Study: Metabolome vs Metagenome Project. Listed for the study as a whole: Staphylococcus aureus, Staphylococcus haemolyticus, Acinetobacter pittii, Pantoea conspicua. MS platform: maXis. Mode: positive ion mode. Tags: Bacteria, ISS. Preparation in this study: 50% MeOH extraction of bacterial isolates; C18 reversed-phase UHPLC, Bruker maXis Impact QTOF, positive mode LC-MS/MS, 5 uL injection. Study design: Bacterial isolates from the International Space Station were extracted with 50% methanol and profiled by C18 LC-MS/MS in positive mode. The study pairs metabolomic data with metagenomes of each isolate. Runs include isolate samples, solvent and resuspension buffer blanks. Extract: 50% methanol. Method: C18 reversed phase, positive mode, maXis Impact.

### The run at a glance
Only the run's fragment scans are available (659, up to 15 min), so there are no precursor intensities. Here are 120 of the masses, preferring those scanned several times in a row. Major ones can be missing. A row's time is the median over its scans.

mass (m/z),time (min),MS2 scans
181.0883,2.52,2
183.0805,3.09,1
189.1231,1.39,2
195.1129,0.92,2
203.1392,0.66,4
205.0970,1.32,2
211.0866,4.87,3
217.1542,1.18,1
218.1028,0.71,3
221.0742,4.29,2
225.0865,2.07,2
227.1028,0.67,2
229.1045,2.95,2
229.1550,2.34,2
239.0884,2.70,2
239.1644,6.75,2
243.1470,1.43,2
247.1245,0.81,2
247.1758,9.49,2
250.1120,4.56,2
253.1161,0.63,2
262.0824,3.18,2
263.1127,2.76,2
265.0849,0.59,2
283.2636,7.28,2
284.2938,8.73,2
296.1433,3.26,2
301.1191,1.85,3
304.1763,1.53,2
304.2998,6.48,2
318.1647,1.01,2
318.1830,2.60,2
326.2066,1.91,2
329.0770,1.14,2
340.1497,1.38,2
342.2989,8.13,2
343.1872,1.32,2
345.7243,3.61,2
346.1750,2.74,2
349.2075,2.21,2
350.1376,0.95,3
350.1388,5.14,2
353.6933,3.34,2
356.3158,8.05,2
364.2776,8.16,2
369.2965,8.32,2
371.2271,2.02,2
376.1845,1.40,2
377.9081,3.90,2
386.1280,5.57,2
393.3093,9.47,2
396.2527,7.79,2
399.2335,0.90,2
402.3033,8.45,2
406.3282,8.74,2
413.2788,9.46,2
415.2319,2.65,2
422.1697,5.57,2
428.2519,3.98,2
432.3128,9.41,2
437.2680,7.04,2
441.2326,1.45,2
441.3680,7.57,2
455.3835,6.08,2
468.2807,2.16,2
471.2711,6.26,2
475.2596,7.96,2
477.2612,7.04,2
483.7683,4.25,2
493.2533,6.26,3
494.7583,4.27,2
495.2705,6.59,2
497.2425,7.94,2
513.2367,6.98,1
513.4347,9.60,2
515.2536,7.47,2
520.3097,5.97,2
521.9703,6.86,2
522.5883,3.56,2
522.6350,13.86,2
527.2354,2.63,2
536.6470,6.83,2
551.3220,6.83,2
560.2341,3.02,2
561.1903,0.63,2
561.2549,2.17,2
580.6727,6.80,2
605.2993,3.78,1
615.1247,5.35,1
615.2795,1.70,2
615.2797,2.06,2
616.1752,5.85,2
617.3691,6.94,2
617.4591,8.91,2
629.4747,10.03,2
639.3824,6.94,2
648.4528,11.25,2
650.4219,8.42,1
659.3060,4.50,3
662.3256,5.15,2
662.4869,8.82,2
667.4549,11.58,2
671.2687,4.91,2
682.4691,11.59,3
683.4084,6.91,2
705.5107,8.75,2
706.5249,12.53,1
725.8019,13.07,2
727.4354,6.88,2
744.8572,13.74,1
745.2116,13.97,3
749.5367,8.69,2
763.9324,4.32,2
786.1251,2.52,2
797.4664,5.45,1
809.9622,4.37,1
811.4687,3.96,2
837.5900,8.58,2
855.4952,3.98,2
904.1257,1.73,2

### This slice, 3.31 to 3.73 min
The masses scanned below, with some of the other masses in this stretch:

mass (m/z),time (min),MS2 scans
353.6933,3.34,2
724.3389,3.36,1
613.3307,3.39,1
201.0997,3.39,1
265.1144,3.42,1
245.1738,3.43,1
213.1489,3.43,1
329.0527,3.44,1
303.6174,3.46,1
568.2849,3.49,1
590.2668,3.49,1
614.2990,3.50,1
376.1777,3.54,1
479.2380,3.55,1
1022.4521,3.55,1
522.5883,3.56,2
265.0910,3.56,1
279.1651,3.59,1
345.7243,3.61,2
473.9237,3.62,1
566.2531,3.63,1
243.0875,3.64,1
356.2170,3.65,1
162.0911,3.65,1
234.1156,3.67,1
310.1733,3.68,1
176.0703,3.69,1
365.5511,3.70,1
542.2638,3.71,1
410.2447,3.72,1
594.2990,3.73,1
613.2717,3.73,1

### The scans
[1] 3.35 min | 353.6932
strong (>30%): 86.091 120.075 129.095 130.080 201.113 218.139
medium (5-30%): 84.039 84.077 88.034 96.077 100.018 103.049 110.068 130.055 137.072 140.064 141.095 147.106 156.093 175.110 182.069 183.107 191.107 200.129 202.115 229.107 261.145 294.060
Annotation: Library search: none. No confident formula. Fragments with one fitting formula: 103.049 C3H7N2O2+.

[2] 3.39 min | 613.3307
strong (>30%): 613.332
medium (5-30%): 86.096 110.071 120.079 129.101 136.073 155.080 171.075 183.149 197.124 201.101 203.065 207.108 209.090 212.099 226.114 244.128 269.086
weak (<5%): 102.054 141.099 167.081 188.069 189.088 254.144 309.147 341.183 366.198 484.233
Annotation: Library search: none. No confident formula. Fragments with one fitting formula: 102.054 C4H8NO2+, 86.096 C5H12N+. Possible markers: 86.096 (leucine or isoleucine immonium).

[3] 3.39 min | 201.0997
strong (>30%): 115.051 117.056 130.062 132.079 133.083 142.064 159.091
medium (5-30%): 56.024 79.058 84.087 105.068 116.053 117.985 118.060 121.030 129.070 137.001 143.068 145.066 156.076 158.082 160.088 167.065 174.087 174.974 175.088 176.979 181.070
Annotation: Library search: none. No confident formula. Fragments with one fitting formula: 159.091 C10H11N2+, 158.082 C7H12NO3+. Possible markers: 159.091 (tryptophan immonium).

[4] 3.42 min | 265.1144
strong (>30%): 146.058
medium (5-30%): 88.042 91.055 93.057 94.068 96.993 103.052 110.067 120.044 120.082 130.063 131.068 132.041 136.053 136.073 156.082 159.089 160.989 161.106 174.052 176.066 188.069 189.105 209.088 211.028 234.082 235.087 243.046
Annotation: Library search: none. No confident formula. Losses from the precursor: C3H9NO2 to 174.052. Fragments with one fitting formula: 156.082 C11H10N+.

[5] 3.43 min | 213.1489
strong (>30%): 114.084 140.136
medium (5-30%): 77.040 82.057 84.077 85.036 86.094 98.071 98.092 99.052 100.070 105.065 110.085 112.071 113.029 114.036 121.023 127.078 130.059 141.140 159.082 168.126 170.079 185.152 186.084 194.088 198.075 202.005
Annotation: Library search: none. No confident formula.

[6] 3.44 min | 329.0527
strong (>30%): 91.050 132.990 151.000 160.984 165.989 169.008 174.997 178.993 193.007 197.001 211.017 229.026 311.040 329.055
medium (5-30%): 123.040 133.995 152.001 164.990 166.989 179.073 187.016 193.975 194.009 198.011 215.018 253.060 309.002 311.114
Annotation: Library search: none. No confident formula. Losses from the precursor: H2O to 311.040.

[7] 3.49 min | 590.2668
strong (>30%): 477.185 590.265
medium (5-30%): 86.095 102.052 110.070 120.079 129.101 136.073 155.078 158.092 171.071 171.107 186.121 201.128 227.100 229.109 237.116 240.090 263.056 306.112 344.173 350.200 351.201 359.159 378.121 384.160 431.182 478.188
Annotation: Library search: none. No confident formula. Fragments with one fitting formula: 110.070 C5H8N3+.

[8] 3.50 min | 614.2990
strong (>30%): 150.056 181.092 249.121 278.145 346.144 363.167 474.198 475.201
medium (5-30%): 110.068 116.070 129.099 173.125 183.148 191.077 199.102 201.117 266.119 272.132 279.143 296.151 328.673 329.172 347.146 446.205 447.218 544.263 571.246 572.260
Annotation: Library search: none. No confident formula. Fragments with one fitting formula: 116.070 C5H10NO2+.

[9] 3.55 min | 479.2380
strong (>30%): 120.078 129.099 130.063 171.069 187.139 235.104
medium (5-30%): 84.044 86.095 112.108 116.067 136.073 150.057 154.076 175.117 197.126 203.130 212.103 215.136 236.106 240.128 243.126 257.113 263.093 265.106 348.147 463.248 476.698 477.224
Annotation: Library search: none. No confident formula. Fragments with one fitting formula: 84.044 C4H6NO+. Possible markers: 84.044 (glutamate or glutamine fragment).

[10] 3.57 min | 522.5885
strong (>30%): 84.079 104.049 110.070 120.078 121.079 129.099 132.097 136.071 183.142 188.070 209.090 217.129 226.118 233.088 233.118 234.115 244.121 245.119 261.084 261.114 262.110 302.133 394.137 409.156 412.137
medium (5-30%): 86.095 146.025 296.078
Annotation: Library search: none. No confident formula. Fragments with one fitting formula: 104.049 C7H6N+.

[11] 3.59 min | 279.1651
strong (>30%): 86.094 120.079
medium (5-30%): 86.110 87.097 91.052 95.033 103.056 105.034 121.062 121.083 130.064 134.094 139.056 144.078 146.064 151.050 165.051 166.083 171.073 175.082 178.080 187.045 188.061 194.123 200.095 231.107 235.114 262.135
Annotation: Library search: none. No confident formula.

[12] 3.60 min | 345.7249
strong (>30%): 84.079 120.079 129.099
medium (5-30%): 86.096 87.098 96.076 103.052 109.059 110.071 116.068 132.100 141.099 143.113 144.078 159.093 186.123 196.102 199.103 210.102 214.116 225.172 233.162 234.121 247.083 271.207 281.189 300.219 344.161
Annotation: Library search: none. No confident formula. Fragments with one fitting formula: 86.096 C5H12N+.

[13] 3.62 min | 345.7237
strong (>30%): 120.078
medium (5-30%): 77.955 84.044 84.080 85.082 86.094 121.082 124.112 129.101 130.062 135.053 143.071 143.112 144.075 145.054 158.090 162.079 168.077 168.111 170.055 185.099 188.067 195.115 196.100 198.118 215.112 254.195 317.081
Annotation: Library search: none. No confident formula. Fragments with one fitting formula: 124.112 C8H14N+, 84.080 C5H10N+, 84.044 C4H6NO+. Possible markers: 84.080 (lysine or pipecolate immonium), 84.044 (glutamate or glutamine fragment).

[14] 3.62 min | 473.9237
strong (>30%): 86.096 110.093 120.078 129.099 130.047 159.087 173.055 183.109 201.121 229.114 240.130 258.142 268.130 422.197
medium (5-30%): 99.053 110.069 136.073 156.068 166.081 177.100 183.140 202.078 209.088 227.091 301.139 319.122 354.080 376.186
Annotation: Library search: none. No confident formula. Fragments with one fitting formula: 173.055 C6H9N2O4+, 86.096 C5H12N+. Possible markers: 86.096 (leucine or isoleucine immonium).

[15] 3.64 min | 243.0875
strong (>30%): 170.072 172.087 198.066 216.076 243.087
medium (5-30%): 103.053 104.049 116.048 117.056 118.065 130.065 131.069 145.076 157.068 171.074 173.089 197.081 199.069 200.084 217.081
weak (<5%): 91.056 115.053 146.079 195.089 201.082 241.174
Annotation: Assigned product ions: 198.066 C11H8N3O+, 172.087 C10H10N3+, 170.072 C10H8N3+. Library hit: lumichrome; C12H10N4O2; [M+H]+; Cc1cc2nc3[nH]c(=O)[nH]c(=O)c3nc2cc1C.

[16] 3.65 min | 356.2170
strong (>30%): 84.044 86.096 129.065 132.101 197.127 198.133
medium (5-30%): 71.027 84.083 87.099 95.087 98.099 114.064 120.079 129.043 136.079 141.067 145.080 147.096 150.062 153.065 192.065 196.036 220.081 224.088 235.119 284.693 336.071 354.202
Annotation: Fragment formulas: 197.127 C10H17N2O2+, 153.065 C7H9N2O2+, 132.101 C6H14NO2+, 129.065 C5H9N2O2+, 86.096 C5H12N+, 84.044 C4H6NO+. Tentative composition C17H30N3O5+.

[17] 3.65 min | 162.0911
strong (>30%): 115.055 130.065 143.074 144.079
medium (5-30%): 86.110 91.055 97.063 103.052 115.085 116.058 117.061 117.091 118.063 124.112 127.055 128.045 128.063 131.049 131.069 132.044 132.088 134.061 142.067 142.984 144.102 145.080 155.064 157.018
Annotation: Fragments: 132.044 C8H6NO+, 131.049 C9H7O+, 130.065 C9H8N+, 115.055 C9H7+. Composition C10H12NO+; not identified further.

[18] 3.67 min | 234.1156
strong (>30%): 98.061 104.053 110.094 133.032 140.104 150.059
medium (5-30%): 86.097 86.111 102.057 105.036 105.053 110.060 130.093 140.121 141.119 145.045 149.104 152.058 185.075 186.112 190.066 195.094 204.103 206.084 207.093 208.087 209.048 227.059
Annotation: Fragments: 150.059 C5H12NO2S+, 133.032 C5H9O2S+, 104.053 C4H10NS+. C10H20NO3S+; most likely C10H19NO3S as [M+H]+. No structure assigned.

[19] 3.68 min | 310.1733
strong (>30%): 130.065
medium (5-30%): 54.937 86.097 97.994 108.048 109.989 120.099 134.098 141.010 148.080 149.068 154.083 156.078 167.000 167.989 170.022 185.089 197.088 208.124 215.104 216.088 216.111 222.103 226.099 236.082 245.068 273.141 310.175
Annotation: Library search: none. No confident formula. Fragments with one fitting formula: 86.097 C5H12N+. Possible markers: 86.097 (leucine or isoleucine immonium).

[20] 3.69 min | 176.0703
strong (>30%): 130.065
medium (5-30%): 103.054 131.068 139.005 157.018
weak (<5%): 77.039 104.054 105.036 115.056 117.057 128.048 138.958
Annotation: C10H10NO2+; most likely C10H9NO2 as [M+H]+. No structure assigned. A better scan would help confirm this.
Possible structures for C10H9NO2 [M+H]+ (probability): Indole-3-acetic acid, O=C(O)Cc1c[nH]c2ccccc12, p=23% | 5-Hydroxyindoleacetaldehyde, O=CCc1c[nH]c2ccc(O)cc12, p=3% | other, p=74%

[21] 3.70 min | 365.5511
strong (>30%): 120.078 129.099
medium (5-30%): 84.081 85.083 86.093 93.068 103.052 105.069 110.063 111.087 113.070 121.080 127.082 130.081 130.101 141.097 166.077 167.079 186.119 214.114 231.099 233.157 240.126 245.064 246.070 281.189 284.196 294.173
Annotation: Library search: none. No confident formula. Fragments with one fitting formula: 113.070 C5H9N2O+, 84.081 C5H10N+. Possible markers: 84.081 (lysine or pipecolate immonium).

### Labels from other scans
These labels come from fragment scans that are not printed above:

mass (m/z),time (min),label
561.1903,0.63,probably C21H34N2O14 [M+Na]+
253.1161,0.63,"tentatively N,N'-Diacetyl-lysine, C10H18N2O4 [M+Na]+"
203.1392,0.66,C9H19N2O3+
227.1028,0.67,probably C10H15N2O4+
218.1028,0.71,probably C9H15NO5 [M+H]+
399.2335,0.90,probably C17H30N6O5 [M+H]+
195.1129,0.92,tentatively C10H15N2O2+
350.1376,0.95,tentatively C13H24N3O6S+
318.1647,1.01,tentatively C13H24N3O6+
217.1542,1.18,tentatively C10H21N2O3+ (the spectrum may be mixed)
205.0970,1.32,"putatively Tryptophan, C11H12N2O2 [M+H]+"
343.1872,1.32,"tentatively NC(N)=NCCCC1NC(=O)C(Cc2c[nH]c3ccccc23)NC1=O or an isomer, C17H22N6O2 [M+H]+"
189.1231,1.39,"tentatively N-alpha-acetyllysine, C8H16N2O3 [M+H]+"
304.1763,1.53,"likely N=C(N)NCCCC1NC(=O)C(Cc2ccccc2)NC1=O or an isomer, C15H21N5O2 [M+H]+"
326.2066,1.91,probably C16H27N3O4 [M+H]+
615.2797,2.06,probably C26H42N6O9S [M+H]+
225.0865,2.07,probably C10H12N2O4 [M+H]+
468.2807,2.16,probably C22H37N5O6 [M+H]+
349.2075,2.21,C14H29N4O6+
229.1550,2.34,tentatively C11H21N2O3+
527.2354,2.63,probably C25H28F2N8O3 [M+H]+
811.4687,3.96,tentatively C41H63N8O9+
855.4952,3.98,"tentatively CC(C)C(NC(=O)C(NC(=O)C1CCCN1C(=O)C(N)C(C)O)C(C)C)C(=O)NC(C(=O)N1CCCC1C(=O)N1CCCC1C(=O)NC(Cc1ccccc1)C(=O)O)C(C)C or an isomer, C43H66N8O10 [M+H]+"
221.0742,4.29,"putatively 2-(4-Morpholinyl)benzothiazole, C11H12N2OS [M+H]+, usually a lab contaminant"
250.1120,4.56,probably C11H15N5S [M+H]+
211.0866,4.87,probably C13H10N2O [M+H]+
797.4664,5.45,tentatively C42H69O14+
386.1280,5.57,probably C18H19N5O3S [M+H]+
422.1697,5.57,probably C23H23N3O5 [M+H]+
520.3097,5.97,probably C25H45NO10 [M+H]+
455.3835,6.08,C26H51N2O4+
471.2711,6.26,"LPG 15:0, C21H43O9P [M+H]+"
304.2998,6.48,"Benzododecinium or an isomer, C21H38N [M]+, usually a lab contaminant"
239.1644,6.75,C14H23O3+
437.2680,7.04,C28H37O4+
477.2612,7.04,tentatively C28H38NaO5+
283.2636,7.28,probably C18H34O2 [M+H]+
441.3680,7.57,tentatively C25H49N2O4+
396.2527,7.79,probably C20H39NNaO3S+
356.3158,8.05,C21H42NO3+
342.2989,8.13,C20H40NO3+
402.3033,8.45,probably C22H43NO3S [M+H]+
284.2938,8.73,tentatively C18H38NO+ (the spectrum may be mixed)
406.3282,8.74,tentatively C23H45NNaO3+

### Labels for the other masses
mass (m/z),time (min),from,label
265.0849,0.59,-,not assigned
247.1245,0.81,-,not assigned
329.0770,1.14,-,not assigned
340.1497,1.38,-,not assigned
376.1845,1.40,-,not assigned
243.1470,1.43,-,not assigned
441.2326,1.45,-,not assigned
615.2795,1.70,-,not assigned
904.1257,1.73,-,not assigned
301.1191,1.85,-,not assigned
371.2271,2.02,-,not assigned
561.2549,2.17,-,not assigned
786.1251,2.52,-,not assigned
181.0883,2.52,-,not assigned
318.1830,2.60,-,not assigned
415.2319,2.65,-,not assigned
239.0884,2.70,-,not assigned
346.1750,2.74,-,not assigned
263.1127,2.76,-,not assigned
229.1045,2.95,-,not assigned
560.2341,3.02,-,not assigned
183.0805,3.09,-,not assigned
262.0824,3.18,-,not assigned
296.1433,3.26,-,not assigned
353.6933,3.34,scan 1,not assigned
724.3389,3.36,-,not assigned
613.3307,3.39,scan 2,not assigned
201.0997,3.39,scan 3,not assigned
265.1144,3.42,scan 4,not assigned
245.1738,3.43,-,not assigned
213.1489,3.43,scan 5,not assigned
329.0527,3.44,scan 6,not assigned
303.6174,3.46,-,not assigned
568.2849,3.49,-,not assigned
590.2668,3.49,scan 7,not assigned
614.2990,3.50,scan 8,not assigned
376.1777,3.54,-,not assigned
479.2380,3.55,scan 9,not assigned
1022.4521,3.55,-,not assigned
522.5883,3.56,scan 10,not assigned
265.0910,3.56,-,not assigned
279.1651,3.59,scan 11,not assigned
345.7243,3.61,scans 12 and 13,not assigned
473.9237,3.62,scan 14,not assigned
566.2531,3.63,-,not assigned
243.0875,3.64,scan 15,"putatively lumichrome, C12H10N4O2 [M+H]+"
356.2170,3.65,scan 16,tentatively C17H30N3O5+
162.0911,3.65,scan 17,probably C10H12NO+
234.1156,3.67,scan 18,probably C10H19NO3S [M+H]+
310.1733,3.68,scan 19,not assigned
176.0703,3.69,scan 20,probably C10H9NO2 [M+H]+
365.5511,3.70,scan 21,not assigned
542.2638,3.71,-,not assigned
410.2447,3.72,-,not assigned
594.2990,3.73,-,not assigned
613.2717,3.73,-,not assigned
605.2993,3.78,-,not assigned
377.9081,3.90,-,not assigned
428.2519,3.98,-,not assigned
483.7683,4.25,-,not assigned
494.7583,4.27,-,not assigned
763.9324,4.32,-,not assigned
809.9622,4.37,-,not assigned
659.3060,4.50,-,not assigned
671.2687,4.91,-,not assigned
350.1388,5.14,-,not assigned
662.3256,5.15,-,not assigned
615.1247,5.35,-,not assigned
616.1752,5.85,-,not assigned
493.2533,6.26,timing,probably [M+Na]+ of the molecule that gives 471.2711 (LPG 15:0)
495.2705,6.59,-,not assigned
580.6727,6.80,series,"probably an ethoxylated polymer, in a series with steps of C2H4O"
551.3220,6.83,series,"probably an ethoxylated polymer, in a series with steps of C2H4O"
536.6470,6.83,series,"probably an ethoxylated polymer, in a series with steps of C2H4O"
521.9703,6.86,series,"probably an ethoxylated polymer, in a series with steps of C2H4O"
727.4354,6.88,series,"probably an ethoxylated polymer, in a series with steps of C2H4O"
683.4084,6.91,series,"probably an ethoxylated polymer, in a series with steps of C2H4O"
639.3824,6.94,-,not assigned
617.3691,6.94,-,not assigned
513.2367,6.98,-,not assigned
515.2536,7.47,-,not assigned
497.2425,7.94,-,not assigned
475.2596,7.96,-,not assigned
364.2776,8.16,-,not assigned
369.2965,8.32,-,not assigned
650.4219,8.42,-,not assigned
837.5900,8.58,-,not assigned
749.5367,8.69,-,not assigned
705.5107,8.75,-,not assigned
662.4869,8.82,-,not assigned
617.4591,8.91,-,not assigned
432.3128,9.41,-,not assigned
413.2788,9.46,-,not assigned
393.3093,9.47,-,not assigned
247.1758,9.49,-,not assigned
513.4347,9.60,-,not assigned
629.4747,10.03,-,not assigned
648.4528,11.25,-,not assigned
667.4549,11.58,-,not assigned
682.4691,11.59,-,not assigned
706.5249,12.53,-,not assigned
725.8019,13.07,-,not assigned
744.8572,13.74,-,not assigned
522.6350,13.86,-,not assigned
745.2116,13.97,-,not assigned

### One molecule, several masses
- At 6.26 min, 2 masses probably come from one molecule, LPG 15:0 (C21H43O9P): 471.2711 [M+H]+ and 493.2533 [M+Na]+.